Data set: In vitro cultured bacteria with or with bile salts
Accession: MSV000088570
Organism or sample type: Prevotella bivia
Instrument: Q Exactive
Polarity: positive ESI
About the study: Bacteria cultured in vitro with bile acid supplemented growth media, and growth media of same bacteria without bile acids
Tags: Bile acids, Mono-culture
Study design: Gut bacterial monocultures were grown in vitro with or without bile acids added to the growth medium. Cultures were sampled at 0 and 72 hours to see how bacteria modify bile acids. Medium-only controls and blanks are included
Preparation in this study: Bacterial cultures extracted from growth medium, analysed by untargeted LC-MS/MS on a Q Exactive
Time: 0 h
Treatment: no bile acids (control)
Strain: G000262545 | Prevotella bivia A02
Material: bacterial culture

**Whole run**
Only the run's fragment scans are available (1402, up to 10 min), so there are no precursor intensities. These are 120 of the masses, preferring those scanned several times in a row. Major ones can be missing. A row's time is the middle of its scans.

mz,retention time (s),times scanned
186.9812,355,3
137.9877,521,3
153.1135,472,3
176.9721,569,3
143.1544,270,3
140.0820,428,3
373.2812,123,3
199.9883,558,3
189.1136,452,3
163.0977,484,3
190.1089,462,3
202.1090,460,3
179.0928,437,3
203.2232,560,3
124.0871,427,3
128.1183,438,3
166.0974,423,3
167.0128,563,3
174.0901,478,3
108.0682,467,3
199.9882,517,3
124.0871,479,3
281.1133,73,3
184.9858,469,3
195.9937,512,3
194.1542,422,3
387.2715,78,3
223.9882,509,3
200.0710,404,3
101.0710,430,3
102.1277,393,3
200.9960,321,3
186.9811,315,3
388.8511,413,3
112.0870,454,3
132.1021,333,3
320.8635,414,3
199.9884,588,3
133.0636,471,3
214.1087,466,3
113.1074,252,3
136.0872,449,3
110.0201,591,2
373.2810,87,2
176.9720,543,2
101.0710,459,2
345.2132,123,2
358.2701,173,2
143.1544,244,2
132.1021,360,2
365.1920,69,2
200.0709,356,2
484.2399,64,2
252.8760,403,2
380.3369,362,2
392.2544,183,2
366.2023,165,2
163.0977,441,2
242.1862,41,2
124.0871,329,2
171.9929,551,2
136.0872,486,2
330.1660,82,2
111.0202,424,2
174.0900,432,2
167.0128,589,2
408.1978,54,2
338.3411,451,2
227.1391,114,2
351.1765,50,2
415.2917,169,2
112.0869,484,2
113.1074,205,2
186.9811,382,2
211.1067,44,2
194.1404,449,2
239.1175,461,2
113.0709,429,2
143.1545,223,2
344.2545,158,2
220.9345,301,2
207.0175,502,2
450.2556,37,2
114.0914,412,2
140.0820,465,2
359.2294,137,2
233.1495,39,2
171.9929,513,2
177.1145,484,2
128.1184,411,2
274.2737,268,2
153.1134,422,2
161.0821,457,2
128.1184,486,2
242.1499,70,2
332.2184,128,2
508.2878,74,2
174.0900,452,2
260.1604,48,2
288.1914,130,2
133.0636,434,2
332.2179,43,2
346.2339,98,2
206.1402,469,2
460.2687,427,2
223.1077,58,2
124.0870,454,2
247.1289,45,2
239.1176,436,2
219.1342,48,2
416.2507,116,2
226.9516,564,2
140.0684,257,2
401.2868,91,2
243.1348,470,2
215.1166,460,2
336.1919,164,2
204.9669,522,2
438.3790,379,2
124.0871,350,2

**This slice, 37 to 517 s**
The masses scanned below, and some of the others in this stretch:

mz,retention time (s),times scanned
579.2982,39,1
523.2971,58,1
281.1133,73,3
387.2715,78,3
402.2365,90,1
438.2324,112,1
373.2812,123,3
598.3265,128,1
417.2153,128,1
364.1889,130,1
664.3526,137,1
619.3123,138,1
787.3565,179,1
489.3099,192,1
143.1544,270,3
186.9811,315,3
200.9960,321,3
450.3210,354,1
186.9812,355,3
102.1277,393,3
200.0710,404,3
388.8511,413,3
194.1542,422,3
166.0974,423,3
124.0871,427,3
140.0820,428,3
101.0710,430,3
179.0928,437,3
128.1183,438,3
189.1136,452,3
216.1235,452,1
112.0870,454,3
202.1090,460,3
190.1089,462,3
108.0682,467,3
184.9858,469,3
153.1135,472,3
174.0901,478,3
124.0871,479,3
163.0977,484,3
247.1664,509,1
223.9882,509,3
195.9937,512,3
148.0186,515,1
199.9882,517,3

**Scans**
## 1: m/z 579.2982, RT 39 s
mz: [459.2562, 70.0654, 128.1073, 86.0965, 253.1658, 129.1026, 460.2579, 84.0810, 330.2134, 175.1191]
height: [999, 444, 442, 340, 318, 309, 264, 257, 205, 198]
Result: By mass alone: 129.1026 C6H13N2O+, 128.1073 C7H14NO+, 86.0965 C5H12N+, 84.0810 C5H10N+, 70.0654 C4H8N+. Often a marker: 86.0965 (leucine or isoleucine immonium), 84.0810 (lysine or pipecolate immonium), 70.0654 (proline immonium); isomers are possible. Formula: undetermined. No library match.

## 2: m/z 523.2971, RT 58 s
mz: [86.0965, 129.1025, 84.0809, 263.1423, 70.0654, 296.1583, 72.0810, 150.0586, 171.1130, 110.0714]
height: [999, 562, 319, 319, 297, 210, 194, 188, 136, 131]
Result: By mass alone: 171.1130 C8H15N2O2+, 129.1025 C6H13N2O+, 110.0714 C5H8N3+, 86.0965 C5H12N+, 84.0809 C5H10N+, 72.0810 C4H10N+, 70.0654 C4H8N+. Often a marker: 86.0965 (leucine or isoleucine immonium), 84.0809 (lysine or pipecolate immonium), 70.0654 (proline immonium); isomers are possible. Formula candidates: C22H43N4O10+ 0.20. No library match.

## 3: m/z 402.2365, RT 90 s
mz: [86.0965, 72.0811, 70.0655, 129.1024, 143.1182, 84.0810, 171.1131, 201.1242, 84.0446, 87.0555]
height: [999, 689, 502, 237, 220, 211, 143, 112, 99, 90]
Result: Ion formula probably C17H32N5O6+. This scan alone may not settle the call. (p = 0.56).
Annotated peaks: 70.0655: C4H8N+; 72.0811: C4H10N+; 84.0446: C4H6NO+; 84.0810: C5H10N+; 86.0965: C5H12N+; 87.0555: C3H7N2O+; 129.1024: C6H13N2O+; 143.1182: C7H15N2O+; 171.1131: C8H15N2O2+; 201.1242: C9H17N2O3+

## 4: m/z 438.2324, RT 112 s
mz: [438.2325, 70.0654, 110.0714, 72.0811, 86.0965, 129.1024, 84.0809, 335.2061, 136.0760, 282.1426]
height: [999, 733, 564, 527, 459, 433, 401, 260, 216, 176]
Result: Likely formula C18H33N5O6 ([M+Na]+, ion C18H33N5NaO6+). (p = 0.77).
Annotated peaks: 70.0654: C4H8N+; 72.0811: C4H10N+; 84.0809: C5H10N+; 86.0965: C5H12N+; 110.0714: C5H8N3+; 129.1024: C6H13N2O+; 136.0760: C8H10NO+; 282.1426: C11H21N3NaO4+; 335.2061: C15H28N4NaO3+; 438.2325: precursor

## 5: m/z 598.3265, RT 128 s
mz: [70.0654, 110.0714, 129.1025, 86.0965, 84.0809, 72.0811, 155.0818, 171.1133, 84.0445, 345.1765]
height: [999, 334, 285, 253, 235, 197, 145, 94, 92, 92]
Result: By mass alone: 171.1133 C8H15N2O2+, 155.0818 C7H11N2O2+, 129.1025 C6H13N2O+, 110.0714 C5H8N3+, 86.0965 C5H12N+, 84.0809 C5H10N+, 84.0445 C4H6NO+, 72.0811 C4H10N+, 70.0654 C4H8N+. Often a marker: 110.0714 (histidine immonium), 86.0965 (leucine or isoleucine immonium), 84.0809 (lysine or pipecolate immonium); isomers are possible. Formula: undetermined. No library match.

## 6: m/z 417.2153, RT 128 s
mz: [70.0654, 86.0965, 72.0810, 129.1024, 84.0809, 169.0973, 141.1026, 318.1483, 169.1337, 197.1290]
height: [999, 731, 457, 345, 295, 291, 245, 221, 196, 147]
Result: By mass alone: 169.1337 C9H17N2O+, 169.0973 C8H13N2O2+, 141.1026 C7H13N2O+, 129.1024 C6H13N2O+, 86.0965 C5H12N+, 84.0809 C5H10N+, 72.0810 C4H10N+, 70.0654 C4H8N+. Often a marker: 86.0965 (leucine or isoleucine immonium), 84.0809 (lysine or pipecolate immonium), 70.0654 (proline immonium); isomers are possible. Formula: undetermined. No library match.

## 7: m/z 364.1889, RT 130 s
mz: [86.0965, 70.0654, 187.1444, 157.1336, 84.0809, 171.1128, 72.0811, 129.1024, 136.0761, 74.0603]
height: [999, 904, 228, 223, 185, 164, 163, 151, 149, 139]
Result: Ion formula probably C15H30N3O5S+. (p = 0.60).
Chance of each structure for C15H29N3O5S [M+H]+: Ile-Thr-Met, CCC(C)C(N)C(=O)NC(C(=O)NC(CCSC)C(=O)O)C(C)O 0.25; Leu-Thr-Met, CSCCC(NC(=O)C(NC(=O)C(N)CC(C)C)C(C)O)C(=O)O 0.05; other 0.70
Annotated peaks: 70.0654: C4H8N+; 72.0811: C4H10N+; 74.0603: C3H8NO+; 84.0809: C5H10N+; 86.0965: C5H12N+; 129.1024: C6H13N2O+; 136.0761: C8H10NO+; 157.1336: C8H17N2O+; 171.1128: C8H15N2O2+; 187.1444: C9H19N2O2+

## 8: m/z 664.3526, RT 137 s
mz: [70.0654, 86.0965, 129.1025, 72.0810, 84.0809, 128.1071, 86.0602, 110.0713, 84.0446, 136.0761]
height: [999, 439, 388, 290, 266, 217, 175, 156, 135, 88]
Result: By mass alone: 136.0761 C8H10NO+, 129.1025 C6H13N2O+, 128.1071 C7H14NO+, 110.0713 C5H8N3+, 86.0965 C5H12N+, 86.0602 C4H8NO+, 84.0809 C5H10N+, 84.0446 C4H6NO+, 72.0810 C4H10N+, 70.0654 C4H8N+. Often a marker: 110.0713 (histidine immonium), 86.0965 (leucine or isoleucine immonium), 84.0809 (lysine or pipecolate immonium); isomers are possible. Formula: undetermined. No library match.

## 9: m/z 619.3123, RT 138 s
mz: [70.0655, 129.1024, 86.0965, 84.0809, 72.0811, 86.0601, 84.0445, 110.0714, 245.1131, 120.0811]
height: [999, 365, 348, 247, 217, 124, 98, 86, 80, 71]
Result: By mass alone: 129.1024 C6H13N2O+, 120.0811 C8H10N+, 110.0714 C5H8N3+, 86.0965 C5H12N+, 86.0601 C4H8NO+, 84.0809 C5H10N+, 84.0445 C4H6NO+, 72.0811 C4H10N+, 70.0655 C4H8N+. Often a marker: 86.0965 (leucine or isoleucine immonium), 84.0809 (lysine or pipecolate immonium), 70.0655 (proline immonium); isomers are possible. Formula candidates: C34H43N4O7+ 0.08. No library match.

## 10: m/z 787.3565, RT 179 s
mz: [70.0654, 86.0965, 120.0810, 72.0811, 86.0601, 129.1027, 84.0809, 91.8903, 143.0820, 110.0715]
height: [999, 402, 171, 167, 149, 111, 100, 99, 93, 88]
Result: By mass alone: 143.0820 C6H11N2O2+, 129.1027 C6H13N2O+, 120.0810 C8H10N+, 110.0715 C5H8N3+, 86.0965 C5H12N+, 86.0601 C4H8NO+, 84.0809 C5H10N+, 72.0811 C4H10N+, 70.0654 C4H8N+. Often a marker: 120.0810 (phenylalanine immonium), 86.0965 (leucine or isoleucine immonium), 70.0654 (proline immonium); isomers are possible. Formula: undetermined. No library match.

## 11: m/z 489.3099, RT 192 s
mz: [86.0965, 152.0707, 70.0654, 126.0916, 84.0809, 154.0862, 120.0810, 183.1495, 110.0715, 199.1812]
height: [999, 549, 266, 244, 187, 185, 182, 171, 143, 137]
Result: Ion formula probably C23H45N4O5S+. (p = 0.52).
Annotated peaks: 70.0654: C4H8N+; 84.0809: C5H10N+; 86.0965: C5H12N+; 110.0715: C5H8N3+; 120.0810: C8H10N+; 126.0916: C7H12NO+; 152.0707: C8H10NO2+; 154.0862: C8H12NO2+; 183.1495: C10H19N2O+; 199.1812: C11H23N2O+

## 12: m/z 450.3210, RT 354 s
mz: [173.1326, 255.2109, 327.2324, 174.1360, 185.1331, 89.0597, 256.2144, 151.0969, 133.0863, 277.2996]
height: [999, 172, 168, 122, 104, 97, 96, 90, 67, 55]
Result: Likely CC(C)c1ccc2c(c1)CCC1C(C)(C(=O)OCCOCCOCCO)CCCC21C (C26H40O5, [M+NH4]+). (p = 0.73). Class: Prenol lipids.
Chance of each structure for C26H40O5 [M+NH4]+: CC(C)c1ccc2c(c1)CCC1C(C)(C(=O)OCCOCCOCCO)CCCC21C 0.73; other 0.27
Annotated peaks: 151.0969: C6H15O4+ (piece *OCCOCCOCCO); 173.1326: C13H17+; 185.1331: C14H17+; 255.2109: C19H27+ (piece *C1(C)CCCC2(C)c3ccc(C(C)C)cc3CCC12)

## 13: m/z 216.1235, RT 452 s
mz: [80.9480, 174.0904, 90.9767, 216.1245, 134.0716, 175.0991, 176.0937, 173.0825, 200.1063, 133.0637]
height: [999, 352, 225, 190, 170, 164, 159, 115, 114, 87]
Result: By mass alone: 173.0825 C9H9N4+, 134.0716 C7H8N3+. Formula: undetermined. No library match.

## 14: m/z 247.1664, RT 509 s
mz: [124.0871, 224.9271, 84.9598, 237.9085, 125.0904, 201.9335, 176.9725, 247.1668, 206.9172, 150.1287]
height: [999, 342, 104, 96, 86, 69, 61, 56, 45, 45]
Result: Ion formula probably C12H19N6+. (p = 0.68).
Annotated peaks: 124.0871: C6H10N3+; 247.1668: precursor

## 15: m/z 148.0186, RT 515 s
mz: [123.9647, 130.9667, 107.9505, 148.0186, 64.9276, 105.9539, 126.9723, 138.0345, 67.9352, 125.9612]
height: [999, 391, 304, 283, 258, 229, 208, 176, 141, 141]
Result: Reads as inorganic or metal-containing ion. (p = 0.80)

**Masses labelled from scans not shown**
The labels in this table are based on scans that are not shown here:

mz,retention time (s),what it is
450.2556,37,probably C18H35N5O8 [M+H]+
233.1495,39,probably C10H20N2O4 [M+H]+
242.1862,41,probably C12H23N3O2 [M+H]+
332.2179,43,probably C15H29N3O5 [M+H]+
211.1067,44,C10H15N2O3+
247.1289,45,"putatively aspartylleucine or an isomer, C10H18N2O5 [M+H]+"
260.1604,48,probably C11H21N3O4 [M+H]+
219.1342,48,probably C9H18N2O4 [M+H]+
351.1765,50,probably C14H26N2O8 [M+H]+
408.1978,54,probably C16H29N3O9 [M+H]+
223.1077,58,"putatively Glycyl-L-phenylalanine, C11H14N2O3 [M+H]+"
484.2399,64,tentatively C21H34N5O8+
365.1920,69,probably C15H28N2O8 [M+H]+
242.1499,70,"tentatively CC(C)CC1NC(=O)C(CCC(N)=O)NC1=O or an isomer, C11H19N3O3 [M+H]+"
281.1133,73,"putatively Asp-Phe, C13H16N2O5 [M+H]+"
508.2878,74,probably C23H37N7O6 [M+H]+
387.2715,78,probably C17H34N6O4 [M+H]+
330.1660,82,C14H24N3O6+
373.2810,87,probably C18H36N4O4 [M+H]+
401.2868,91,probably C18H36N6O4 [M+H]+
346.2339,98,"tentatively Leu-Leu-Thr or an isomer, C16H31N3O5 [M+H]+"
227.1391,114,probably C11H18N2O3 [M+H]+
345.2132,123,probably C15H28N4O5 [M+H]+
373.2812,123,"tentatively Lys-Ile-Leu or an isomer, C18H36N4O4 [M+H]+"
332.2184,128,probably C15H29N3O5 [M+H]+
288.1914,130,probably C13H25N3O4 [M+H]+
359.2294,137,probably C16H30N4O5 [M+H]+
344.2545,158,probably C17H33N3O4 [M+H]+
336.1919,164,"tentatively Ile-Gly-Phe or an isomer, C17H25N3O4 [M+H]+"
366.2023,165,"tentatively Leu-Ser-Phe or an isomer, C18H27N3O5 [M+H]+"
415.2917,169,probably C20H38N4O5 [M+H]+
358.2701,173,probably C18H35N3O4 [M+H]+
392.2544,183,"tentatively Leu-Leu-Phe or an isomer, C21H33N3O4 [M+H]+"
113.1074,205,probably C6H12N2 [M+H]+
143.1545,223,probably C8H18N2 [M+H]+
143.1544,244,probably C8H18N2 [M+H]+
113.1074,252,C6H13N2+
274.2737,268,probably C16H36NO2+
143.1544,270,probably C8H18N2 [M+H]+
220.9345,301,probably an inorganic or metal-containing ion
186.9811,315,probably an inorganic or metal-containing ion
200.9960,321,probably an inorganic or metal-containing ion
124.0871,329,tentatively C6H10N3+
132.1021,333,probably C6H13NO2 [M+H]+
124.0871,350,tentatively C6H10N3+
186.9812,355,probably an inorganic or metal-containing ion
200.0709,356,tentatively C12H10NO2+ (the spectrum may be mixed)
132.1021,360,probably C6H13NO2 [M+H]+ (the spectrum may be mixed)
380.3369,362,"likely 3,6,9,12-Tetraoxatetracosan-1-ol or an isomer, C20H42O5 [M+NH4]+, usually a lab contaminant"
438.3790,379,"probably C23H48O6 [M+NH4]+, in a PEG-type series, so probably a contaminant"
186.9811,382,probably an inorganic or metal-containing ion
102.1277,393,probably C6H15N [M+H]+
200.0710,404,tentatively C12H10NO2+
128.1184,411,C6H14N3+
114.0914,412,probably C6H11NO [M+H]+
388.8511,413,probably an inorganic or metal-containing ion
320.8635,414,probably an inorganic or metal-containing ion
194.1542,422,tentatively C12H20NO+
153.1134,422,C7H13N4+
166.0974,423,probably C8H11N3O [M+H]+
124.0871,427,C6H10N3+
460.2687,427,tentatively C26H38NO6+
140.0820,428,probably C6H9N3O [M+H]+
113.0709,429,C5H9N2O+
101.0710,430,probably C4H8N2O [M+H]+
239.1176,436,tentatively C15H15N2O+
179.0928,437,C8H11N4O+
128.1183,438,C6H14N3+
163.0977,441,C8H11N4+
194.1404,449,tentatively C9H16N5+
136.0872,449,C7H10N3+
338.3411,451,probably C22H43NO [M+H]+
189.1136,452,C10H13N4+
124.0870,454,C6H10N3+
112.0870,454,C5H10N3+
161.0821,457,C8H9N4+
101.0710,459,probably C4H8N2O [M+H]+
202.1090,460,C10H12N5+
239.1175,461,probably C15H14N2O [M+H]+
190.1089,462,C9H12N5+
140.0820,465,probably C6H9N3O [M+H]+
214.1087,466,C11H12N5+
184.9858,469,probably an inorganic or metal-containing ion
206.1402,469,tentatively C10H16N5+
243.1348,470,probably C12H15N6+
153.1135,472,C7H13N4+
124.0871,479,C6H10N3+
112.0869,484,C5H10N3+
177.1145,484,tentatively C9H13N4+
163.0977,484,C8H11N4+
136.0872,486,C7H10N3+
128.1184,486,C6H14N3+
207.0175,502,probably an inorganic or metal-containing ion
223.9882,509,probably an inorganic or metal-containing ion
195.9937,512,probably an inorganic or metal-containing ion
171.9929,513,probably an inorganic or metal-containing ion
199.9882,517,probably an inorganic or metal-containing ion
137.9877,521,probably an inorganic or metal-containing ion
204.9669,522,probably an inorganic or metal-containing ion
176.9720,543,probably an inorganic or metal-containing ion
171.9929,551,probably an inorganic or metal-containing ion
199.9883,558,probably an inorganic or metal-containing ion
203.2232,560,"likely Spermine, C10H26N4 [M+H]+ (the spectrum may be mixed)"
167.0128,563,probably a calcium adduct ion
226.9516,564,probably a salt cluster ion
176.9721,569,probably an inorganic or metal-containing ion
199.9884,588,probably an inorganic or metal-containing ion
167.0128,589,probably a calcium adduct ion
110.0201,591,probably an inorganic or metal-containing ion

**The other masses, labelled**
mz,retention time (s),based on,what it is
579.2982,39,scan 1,not assigned
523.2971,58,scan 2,not assigned
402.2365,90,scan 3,tentatively C17H32N5O6+
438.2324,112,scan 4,probably C18H33N5O6 [M+Na]+
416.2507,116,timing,probably [M+H]+ of the molecule that gives 438.2324 (C18H33N5O6)
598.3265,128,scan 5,not assigned
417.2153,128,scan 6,not assigned
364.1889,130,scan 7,tentatively C15H30N3O5S+
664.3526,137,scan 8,not assigned
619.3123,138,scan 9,not assigned
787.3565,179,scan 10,not assigned
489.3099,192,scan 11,tentatively C23H45N4O5S+
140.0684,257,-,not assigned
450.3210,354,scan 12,"likely CC(C)c1ccc2c(c1)CCC1C(C)(C(=O)OCCOCCOCCO)CCCC21C, C26H40O5 [M+NH4]+, usually a lab contaminant"
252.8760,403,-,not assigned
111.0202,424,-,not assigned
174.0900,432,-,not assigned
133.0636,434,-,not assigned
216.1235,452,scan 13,not assigned
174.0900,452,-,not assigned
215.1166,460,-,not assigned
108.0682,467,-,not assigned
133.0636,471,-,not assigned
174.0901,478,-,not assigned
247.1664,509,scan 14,tentatively C12H19N6+
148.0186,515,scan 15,probably an inorganic or metal-containing ion

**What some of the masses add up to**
- At 112 s, 2 masses probably come from one molecule, C18H33N5O6: 438.2324 [M+Na]+ and 416.2507 [M+H]+.